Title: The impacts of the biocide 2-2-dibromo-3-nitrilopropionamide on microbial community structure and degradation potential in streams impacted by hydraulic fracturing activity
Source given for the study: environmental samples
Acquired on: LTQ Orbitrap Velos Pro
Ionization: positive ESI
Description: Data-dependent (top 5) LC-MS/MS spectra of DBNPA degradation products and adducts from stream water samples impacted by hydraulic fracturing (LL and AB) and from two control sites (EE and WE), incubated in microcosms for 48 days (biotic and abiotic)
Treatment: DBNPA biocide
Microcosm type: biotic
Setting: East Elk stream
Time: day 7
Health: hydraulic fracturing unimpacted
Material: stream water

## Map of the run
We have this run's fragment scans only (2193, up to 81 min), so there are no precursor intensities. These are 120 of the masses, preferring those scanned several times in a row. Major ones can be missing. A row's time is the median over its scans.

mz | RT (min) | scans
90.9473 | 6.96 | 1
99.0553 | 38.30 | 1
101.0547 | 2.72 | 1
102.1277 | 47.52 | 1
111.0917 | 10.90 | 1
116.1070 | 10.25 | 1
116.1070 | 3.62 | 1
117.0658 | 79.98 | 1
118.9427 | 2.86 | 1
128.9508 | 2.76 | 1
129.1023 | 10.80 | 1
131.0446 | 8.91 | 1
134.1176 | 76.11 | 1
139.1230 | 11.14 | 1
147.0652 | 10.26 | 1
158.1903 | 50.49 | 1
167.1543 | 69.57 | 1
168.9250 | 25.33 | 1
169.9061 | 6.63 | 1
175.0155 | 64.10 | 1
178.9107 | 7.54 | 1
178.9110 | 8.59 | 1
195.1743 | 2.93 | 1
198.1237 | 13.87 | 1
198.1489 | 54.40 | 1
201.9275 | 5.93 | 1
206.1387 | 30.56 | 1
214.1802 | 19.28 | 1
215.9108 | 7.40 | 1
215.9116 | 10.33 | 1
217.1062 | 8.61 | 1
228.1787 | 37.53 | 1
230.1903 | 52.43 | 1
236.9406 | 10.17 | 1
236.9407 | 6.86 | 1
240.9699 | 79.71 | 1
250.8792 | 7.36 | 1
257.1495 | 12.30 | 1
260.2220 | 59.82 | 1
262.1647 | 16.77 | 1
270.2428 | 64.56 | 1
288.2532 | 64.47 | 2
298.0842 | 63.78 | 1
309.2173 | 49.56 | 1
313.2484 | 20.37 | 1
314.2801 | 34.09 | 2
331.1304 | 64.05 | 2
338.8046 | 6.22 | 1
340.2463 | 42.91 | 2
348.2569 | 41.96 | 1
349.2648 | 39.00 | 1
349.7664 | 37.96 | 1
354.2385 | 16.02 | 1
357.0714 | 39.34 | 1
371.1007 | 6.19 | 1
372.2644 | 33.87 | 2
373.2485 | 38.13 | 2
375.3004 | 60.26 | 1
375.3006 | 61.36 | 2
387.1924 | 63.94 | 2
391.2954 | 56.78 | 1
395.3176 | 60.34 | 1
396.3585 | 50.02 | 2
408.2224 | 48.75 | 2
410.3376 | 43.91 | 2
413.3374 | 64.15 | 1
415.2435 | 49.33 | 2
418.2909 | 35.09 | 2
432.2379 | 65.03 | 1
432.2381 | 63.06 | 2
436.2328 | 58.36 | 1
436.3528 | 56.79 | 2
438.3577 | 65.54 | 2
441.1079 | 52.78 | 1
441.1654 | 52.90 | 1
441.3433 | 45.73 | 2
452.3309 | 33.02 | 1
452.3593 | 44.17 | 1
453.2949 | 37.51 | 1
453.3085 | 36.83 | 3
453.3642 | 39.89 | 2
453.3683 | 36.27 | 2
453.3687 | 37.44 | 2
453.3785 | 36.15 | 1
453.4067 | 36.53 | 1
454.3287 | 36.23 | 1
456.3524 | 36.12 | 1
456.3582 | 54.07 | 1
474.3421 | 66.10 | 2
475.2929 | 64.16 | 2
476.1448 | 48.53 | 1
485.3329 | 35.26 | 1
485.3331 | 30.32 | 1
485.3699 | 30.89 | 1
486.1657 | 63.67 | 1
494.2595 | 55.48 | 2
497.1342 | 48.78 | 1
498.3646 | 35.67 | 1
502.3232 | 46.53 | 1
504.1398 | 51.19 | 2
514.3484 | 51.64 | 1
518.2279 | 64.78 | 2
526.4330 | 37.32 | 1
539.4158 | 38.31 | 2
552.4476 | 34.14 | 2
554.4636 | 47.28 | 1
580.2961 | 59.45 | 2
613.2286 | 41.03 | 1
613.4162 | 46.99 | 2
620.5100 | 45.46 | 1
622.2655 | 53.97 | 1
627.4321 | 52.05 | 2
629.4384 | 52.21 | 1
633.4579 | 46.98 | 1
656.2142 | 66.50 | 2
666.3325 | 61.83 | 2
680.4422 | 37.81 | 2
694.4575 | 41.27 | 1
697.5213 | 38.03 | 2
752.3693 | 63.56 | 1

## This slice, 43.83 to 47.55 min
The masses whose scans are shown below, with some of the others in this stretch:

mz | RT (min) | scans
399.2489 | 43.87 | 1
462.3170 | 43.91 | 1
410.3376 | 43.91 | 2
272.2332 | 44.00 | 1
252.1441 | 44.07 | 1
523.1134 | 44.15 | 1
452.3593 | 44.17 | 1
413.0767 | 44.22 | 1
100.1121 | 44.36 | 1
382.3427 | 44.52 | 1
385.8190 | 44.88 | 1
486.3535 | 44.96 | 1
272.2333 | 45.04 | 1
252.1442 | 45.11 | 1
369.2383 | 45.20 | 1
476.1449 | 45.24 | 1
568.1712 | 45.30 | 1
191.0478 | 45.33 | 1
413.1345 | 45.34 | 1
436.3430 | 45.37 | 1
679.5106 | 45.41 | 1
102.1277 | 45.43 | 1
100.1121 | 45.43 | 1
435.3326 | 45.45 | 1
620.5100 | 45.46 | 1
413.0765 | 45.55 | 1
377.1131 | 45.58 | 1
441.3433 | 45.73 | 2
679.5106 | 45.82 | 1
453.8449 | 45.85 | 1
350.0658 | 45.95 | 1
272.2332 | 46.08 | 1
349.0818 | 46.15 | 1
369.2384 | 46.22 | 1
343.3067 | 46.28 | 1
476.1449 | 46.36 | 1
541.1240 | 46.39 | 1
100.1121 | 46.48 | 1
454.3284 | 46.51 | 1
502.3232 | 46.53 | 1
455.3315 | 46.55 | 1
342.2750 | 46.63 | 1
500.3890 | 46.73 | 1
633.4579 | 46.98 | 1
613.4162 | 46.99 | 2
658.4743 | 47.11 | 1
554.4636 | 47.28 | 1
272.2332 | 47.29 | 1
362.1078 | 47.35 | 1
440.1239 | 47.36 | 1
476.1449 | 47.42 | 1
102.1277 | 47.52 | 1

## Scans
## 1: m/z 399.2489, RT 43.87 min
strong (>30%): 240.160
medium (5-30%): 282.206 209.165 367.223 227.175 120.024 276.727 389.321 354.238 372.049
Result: Ion formula probably C20H35N2O6+.
Annotated peaks:
- 367.223 C19H31N2O5+ (loss of CH4O)
- 282.206 C16H28NO3+
- 240.160 C13H22NO3+
- 227.175 C12H23N2O2+
- 209.165 C12H21N2O+

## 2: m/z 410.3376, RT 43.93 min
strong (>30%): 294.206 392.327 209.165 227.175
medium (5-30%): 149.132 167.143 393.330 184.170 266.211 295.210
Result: Likely formula C23H43N3O3 ([M+H]+, ion C23H44N3O3+).
Annotated peaks:
- 392.327 C23H42N3O2+ (loss of H2O)
- 294.206 C17H28NO3+
- 266.211 C16H28NO2+
- 227.175 C12H23N2O2+
- 209.165 C12H21N2O+
- 184.170 C11H22NO+
- 167.143 C11H19O+
- 149.132 C11H17+
Candidates for C23H43N3O3 [M+H]+, with the chance of each:
- O=C1CCCCCCCCCCNC(=O)CCCCC(=O)NCCCCCCN1 (in silico) 0.14
- other 0.86

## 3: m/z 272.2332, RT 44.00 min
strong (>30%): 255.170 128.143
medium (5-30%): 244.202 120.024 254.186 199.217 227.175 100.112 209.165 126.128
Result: Losses from the precursor: C2H4 to 244.202, C2H7N to 227.175. Small ions: 128.143 C8H18N+, 126.128 C8H16N+, 100.112 C6H14N+.

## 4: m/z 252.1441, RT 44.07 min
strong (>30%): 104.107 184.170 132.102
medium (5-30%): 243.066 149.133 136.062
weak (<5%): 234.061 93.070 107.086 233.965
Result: Small ions: 104.107 C5H14NO+. Often a marker: 104.107 (choline); isomers are possible.

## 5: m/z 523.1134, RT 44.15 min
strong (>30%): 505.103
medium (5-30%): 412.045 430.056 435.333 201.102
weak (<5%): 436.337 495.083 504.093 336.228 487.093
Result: Tentative formulas, best first: C29H19N2O8+, score 0.37. Losses from the precursor: H2O to 505.103.

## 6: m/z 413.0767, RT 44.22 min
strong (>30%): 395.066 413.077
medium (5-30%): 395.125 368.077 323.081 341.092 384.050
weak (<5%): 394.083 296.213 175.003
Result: Likely formula C23H12N2O6 ([M+H]+, ion C23H13N2O6+). Class: Isoindoles and derivatives.
Annotated peaks:
- 413.077 precursor
- 341.092 C21H13N2O3+ (loss of C2O3)
- 323.081 C21H11N2O2+ (loss of C2H2O4)

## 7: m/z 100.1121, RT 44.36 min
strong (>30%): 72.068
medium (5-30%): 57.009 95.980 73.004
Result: The ion is C6H14N+. Much of the strong signal is not assigned to this ion.

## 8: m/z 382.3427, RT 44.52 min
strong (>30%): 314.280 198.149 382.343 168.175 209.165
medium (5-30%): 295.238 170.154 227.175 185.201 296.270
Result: Likely formula C22H43N3O2 ([M+H]+, ion C22H44N3O2+).
Annotated peaks:
- 382.343 precursor
- 314.280 C17H36N3O2+ (loss of C5H8)
- 296.270 C17H34N3O+ (loss of C5H10O)
- 295.238 C17H31N2O2+ (loss of C5H13N)
- 227.175 C12H23N2O2+
- 209.165 C12H21N2O+
- 198.149 C11H20NO2+
- 185.201 C11H25N2+
- 170.154 C10H20NO+
- 168.175 C11H22N+

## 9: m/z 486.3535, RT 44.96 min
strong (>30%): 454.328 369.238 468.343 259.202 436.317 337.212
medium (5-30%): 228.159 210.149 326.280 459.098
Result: Likely formula C25H47N3O6 ([M+H]+, ion C25H48N3O6+).
Annotated peaks:
- 468.343 C25H46N3O5+ (loss of H2O)
- 454.328 C24H44N3O5+ (loss of CH4O)
- 436.317 C24H42N3O4+
- 369.238 C19H33N2O5+
- 326.280 C18H36N3O2+
- 259.202 C13H27N2O3+
- 228.159 C12H22NO3+
- 210.149 C12H20NO2+
Candidates for C25H47N3O6 [M+H]+, with the chance of each:
- COC(=O)CCCCC(=O)NCCCCCCNC(=O)CCCCC(=O)NCCCCCCO (in silico) 0.10
- other 0.90

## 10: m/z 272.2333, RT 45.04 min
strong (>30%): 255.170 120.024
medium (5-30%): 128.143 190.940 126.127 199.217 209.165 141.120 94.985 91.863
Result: Small ions: 128.143 C8H18N+, 126.127 C8H16N+.

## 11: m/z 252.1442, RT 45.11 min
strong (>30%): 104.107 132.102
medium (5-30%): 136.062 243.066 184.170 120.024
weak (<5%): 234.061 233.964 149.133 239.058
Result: Tentative formulas, best first: C10H22NO6+, score 0.18. Small ions: 104.107 C5H14NO+. Often a marker: 104.107 (choline); isomers are possible.

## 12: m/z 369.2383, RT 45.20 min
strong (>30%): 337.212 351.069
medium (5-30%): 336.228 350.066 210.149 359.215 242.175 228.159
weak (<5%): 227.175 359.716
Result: Ion formula probably C19H33N2O5+. Much of the strong signal is not assigned to this ion.

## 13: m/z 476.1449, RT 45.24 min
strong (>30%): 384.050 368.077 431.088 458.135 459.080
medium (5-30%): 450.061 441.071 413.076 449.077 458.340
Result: Reads as metal adduct ion.

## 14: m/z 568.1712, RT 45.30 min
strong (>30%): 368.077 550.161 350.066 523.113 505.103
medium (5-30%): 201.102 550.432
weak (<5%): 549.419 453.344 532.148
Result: Tentative formulas, best first: C31H26N3O8+, score 0.29; C26H31N3NaO8S+, score 0.08. Losses from the precursor: H2O to 550.161, C2H7N to 523.113.

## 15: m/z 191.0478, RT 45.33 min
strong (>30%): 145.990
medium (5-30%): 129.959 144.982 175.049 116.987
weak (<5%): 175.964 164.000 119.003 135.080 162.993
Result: Reads as metal adduct ion.

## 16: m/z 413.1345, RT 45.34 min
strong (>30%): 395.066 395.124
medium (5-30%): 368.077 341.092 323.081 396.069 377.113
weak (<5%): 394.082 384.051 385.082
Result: Losses from the precursor: H2O to 395.124, C2H7N to 368.077.

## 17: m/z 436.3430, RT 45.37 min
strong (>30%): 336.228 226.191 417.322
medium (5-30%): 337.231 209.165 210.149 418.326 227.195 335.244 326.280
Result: Tentative formulas, best first: C26H46NO4+, score 0.49.

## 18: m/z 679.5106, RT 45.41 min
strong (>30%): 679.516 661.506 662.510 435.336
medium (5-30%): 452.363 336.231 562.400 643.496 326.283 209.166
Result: Likely formula C36H66N6O6 ([M+H]+, ion C36H67N6O6+).
Annotated peaks:
- 679.516 precursor
- 662.510 C36H66N6O5+•
- 435.336 C26H45NO4+•
- 326.283 C23H36N+
Candidates for C36H66N6O6 [M+H]+, with the chance of each:
- O=C1CCCCC(=O)NCCCCCCNC(=O)CCCCC(=O)NCCCCCCNC(=O)CCCCC(=O)NCCCCCCN1 0.17
- other 0.83

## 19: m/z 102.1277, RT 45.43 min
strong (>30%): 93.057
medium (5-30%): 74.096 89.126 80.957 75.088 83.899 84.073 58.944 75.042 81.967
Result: Likely formula C6H15N ([M+H]+, ion C6H16N+). Much of the strong signal is not assigned to this ion.

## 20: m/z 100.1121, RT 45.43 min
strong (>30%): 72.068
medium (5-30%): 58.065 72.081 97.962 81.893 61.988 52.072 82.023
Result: Likely formula C6H13N ([M+H]+, ion C6H14N+). Much of the strong signal is not assigned to this ion.

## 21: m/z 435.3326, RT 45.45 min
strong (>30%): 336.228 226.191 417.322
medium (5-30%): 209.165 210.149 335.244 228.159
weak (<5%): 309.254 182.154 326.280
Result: Ion formula probably C24H43N4O3+. May be an in-source fragment.
Annotated peaks:
- 417.322 C24H41N4O2+ (loss of H2O)
- 336.228 C18H30N3O3+ (loss of C6H13N)
- 335.244 C18H31N4O2+
- 228.159 C12H22NO3+
- 226.191 C12H24N3O+
- 210.149 C12H20NO2+
- 209.165 C12H21N2O+

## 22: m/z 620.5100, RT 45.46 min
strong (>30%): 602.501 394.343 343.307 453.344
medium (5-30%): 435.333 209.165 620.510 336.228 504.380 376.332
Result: Ion formula probably C35H66N5O4+.
Annotated peaks:
- 620.510 precursor
- 602.501 C35H64N5O3+ (loss of H2O)
- 504.380 C29H50N3O4+
- 453.344 C24H45N4O4+
- 435.333 C24H43N4O3+
- 394.343 C23H44N3O2+
- 376.332 C23H42N3O+
- 343.307 C18H39N4O2+
- 336.228 C18H30N3O3+
- 209.165 C12H21N2O+

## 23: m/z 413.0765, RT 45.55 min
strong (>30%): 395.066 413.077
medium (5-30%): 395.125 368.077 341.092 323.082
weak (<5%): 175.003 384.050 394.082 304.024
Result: Likely formula C23H12N2O6 ([M+H]+, ion C23H13N2O6+).
Annotated peaks:
- 413.077 precursor
- 341.092 C21H13N2O3+ (loss of C2O3)
- 323.082 C21H11N2O2+ (loss of C2H2O4)

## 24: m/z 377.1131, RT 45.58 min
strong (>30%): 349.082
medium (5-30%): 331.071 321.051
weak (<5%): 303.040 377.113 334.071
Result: Tentative formulas, best first: C21H17N2O5+, score 0.44. Losses from the precursor: C2H4 to 349.082, C2H6O to 331.071, C4H8 to 321.051.

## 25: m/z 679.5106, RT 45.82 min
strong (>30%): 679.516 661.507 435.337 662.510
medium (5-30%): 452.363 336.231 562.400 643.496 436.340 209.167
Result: Likely formula C36H66N6O6 ([M+H]+, ion C36H67N6O6+).
Annotated peaks:
- 679.516 precursor
- 662.510 C36H66N6O5+•
- 435.337 C26H45NO4+•
Candidates for C36H66N6O6 [M+H]+, with the chance of each:
- O=C1CCCCC(=O)NCCCCCCNC(=O)CCCCC(=O)NCCCCCCNC(=O)CCCCC(=O)NCCCCCCN1 0.17
- other 0.83

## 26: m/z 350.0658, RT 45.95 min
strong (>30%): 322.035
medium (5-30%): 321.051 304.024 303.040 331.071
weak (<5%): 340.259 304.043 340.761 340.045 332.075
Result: Ion formula probably C19H12NO6+. May be an in-source fragment.

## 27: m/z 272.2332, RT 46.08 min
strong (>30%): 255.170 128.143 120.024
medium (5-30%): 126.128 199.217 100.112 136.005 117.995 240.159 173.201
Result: Small ions: 173.201 C10H25N2+, 128.143 C8H18N+, 126.128 C8H16N+, 100.112 C6H14N+.

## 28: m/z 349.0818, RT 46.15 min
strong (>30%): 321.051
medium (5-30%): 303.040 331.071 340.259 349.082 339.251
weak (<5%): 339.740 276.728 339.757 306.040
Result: Tentative formulas, best first: C19H13N2O5+, score 0.53; C17H18O6P+, score 0.16. If right, neutral C19H12N2O5, [M+H]+. Under C19H13N2O5+: assigned ions: 331.071 C19H11N2O4+, 321.051 C17H9N2O5+. Losses from the precursor: H2O to 331.071, C2H4 to 321.051, C2H6O to 303.040.

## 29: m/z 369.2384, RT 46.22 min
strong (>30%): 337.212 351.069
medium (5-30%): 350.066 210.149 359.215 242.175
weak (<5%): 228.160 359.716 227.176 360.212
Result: Ion formula probably C19H33N2O5+.
Annotated peaks:
- 337.212 C18H29N2O4+ (loss of CH4O)
- 242.175 C13H24NO3+
- 228.160 C12H22NO3+
- 210.149 C12H20NO2+

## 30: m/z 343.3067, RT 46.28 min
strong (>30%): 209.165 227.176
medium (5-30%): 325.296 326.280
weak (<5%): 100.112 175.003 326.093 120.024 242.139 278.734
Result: The ion is C18H39N4O2+. Much of the strong signal is not assigned to this ion.

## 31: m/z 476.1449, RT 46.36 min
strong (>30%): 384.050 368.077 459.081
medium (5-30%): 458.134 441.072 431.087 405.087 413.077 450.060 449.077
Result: Reads as metal adduct ion.

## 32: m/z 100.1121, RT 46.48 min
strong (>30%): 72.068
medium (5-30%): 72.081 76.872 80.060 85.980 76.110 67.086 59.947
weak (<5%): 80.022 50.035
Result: Likely formula C6H13N ([M+H]+, ion C6H14N+). Much of the strong signal is not assigned to this ion.

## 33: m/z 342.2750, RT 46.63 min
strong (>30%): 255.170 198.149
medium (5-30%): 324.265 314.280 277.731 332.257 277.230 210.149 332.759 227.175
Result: Likely formula C18H35N3O3 ([M+H]+, ion C18H36N3O3+). Class: Carboxylic acids and derivatives.
Annotated peaks:
- 324.265 C18H34N3O2+ (loss of H2O)
- 314.280 C17H36N3O2+ (loss of CO)
- 255.170 C13H23N2O3+ (loss of C5H13N)
- 227.175 C12H23N2O2+
- 210.149 C12H20NO2+
- 198.149 C11H20NO2+

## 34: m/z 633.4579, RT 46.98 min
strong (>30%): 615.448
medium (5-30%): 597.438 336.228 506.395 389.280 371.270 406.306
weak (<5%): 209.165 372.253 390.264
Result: Ion formula probably C35H61N4O6+.
Annotated peaks:
- 615.448 C35H59N4O5+ (loss of H2O)
- 597.438 C35H57N4O4+ (loss of 2 H2O)
- 506.395 C29H52N3O4+
- 406.306 C23H40N3O3+
- 389.280 C23H37N2O3+
- 371.270 C23H35N2O2+
- 336.228 C18H30N3O3+

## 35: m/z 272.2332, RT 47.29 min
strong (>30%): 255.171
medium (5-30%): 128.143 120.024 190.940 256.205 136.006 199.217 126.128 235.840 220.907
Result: Small ions: 128.143 C8H18N+, 126.128 C8H16N+.

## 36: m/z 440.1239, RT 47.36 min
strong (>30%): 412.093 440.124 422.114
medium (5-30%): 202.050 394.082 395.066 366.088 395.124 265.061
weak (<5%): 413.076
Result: Likely formula C25H17N3O5 ([M+H]+, ion C25H18N3O5+).
Annotated peaks:
- 440.124 precursor
- 422.114 C25H16N3O4+ (loss of H2O)
- 412.093 C23H14N3O5+ (loss of C2H4)
- 394.082 C23H12N3O4+ (loss of C2H6O)
- 366.088 C22H12N3O3+ (loss of C3H6O2)
- 265.061 C15H9N2O3+
- 202.050 C11H8NO3+

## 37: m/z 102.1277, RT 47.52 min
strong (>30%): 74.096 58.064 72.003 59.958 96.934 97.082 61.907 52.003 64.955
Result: Likely formula C6H15N ([M+H]+, ion C6H16N+). Much of the strong signal is not assigned to this ion.

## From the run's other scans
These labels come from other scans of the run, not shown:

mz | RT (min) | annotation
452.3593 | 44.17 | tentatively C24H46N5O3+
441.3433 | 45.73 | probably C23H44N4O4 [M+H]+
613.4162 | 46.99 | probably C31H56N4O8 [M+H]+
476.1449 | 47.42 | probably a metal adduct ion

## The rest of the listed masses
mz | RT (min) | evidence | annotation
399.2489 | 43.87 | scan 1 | tentatively C20H35N2O6+
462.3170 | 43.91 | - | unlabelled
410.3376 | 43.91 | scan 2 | probably C23H43N3O3 [M+H]+
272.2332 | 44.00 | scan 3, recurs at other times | unlabelled (perhaps background, or a peak's tail)
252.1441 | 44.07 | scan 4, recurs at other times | unlabelled (perhaps background, or a peak's tail)
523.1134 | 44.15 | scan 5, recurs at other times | unlabelled (perhaps background, or a peak's tail)
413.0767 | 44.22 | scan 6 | probably C23H12N2O6 [M+H]+
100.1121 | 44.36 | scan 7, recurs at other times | probably C6H14N+ (the spectrum may be mixed) (perhaps background, or a peak's tail)
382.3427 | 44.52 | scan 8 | probably C22H43N3O2 [M+H]+
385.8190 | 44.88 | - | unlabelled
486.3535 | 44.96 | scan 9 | probably C25H47N3O6 [M+H]+
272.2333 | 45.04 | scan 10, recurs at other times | unlabelled (perhaps background, or a peak's tail)
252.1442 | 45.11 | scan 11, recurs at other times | unlabelled (perhaps background, or a peak's tail)
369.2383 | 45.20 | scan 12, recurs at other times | tentatively C19H33N2O5+ (the spectrum may be mixed) (perhaps background, or a peak's tail)
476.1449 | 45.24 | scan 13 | probably a metal adduct ion
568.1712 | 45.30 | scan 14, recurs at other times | unlabelled (perhaps background, or a peak's tail)
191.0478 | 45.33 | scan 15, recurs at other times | probably a metal adduct ion (perhaps background, or a peak's tail)
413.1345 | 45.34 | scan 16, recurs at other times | unlabelled (perhaps background, or a peak's tail)
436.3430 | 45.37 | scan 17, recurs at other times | unlabelled (perhaps background, or a peak's tail)
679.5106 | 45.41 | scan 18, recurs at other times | probably C36H66N6O6 [M+H]+ (perhaps background, or a peak's tail)
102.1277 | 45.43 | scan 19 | probably C6H15N [M+H]+ (the spectrum may be mixed)
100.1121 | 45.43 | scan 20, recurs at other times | probably C6H13N [M+H]+ (the spectrum may be mixed) (perhaps background, or a peak's tail)
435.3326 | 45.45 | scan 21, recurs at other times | tentatively C24H43N4O3+ (perhaps background, or a peak's tail)
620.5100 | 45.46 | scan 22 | tentatively C35H66N5O4+
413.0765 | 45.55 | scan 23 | probably C23H12N2O6 [M+H]+
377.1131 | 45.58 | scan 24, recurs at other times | unlabelled (perhaps background, or a peak's tail)
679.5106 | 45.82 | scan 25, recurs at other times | probably C36H66N6O6 [M+H]+ (perhaps background, or a peak's tail)
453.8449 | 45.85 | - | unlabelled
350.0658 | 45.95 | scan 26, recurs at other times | tentatively C19H12NO6+ (perhaps background, or a peak's tail)
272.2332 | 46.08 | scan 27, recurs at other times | unlabelled (perhaps background, or a peak's tail)
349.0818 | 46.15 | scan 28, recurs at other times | unlabelled (perhaps background, or a peak's tail)
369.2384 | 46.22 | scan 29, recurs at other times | tentatively C19H33N2O5+ (perhaps background, or a peak's tail)
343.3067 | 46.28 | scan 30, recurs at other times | probably C18H39N4O2+ (the spectrum may be mixed) (perhaps background, or a peak's tail)
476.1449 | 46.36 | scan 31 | probably a metal adduct ion
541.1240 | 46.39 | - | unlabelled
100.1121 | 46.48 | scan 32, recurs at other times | probably C6H13N [M+H]+ (the spectrum may be mixed) (perhaps background, or a peak's tail)
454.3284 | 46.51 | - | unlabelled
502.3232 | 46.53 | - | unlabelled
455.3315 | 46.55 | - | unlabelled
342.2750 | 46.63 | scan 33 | probably C18H35N3O3 [M+H]+
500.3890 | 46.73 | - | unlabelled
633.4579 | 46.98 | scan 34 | tentatively C35H61N4O6+
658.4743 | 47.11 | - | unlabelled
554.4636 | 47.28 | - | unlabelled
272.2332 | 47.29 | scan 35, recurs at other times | unlabelled (perhaps background, or a peak's tail)
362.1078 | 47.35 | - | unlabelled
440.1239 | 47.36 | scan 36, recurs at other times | probably C25H17N3O5 [M+H]+ (perhaps background, or a peak's tail)
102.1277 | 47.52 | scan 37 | probably C6H15N [M+H]+ (the spectrum may be mixed)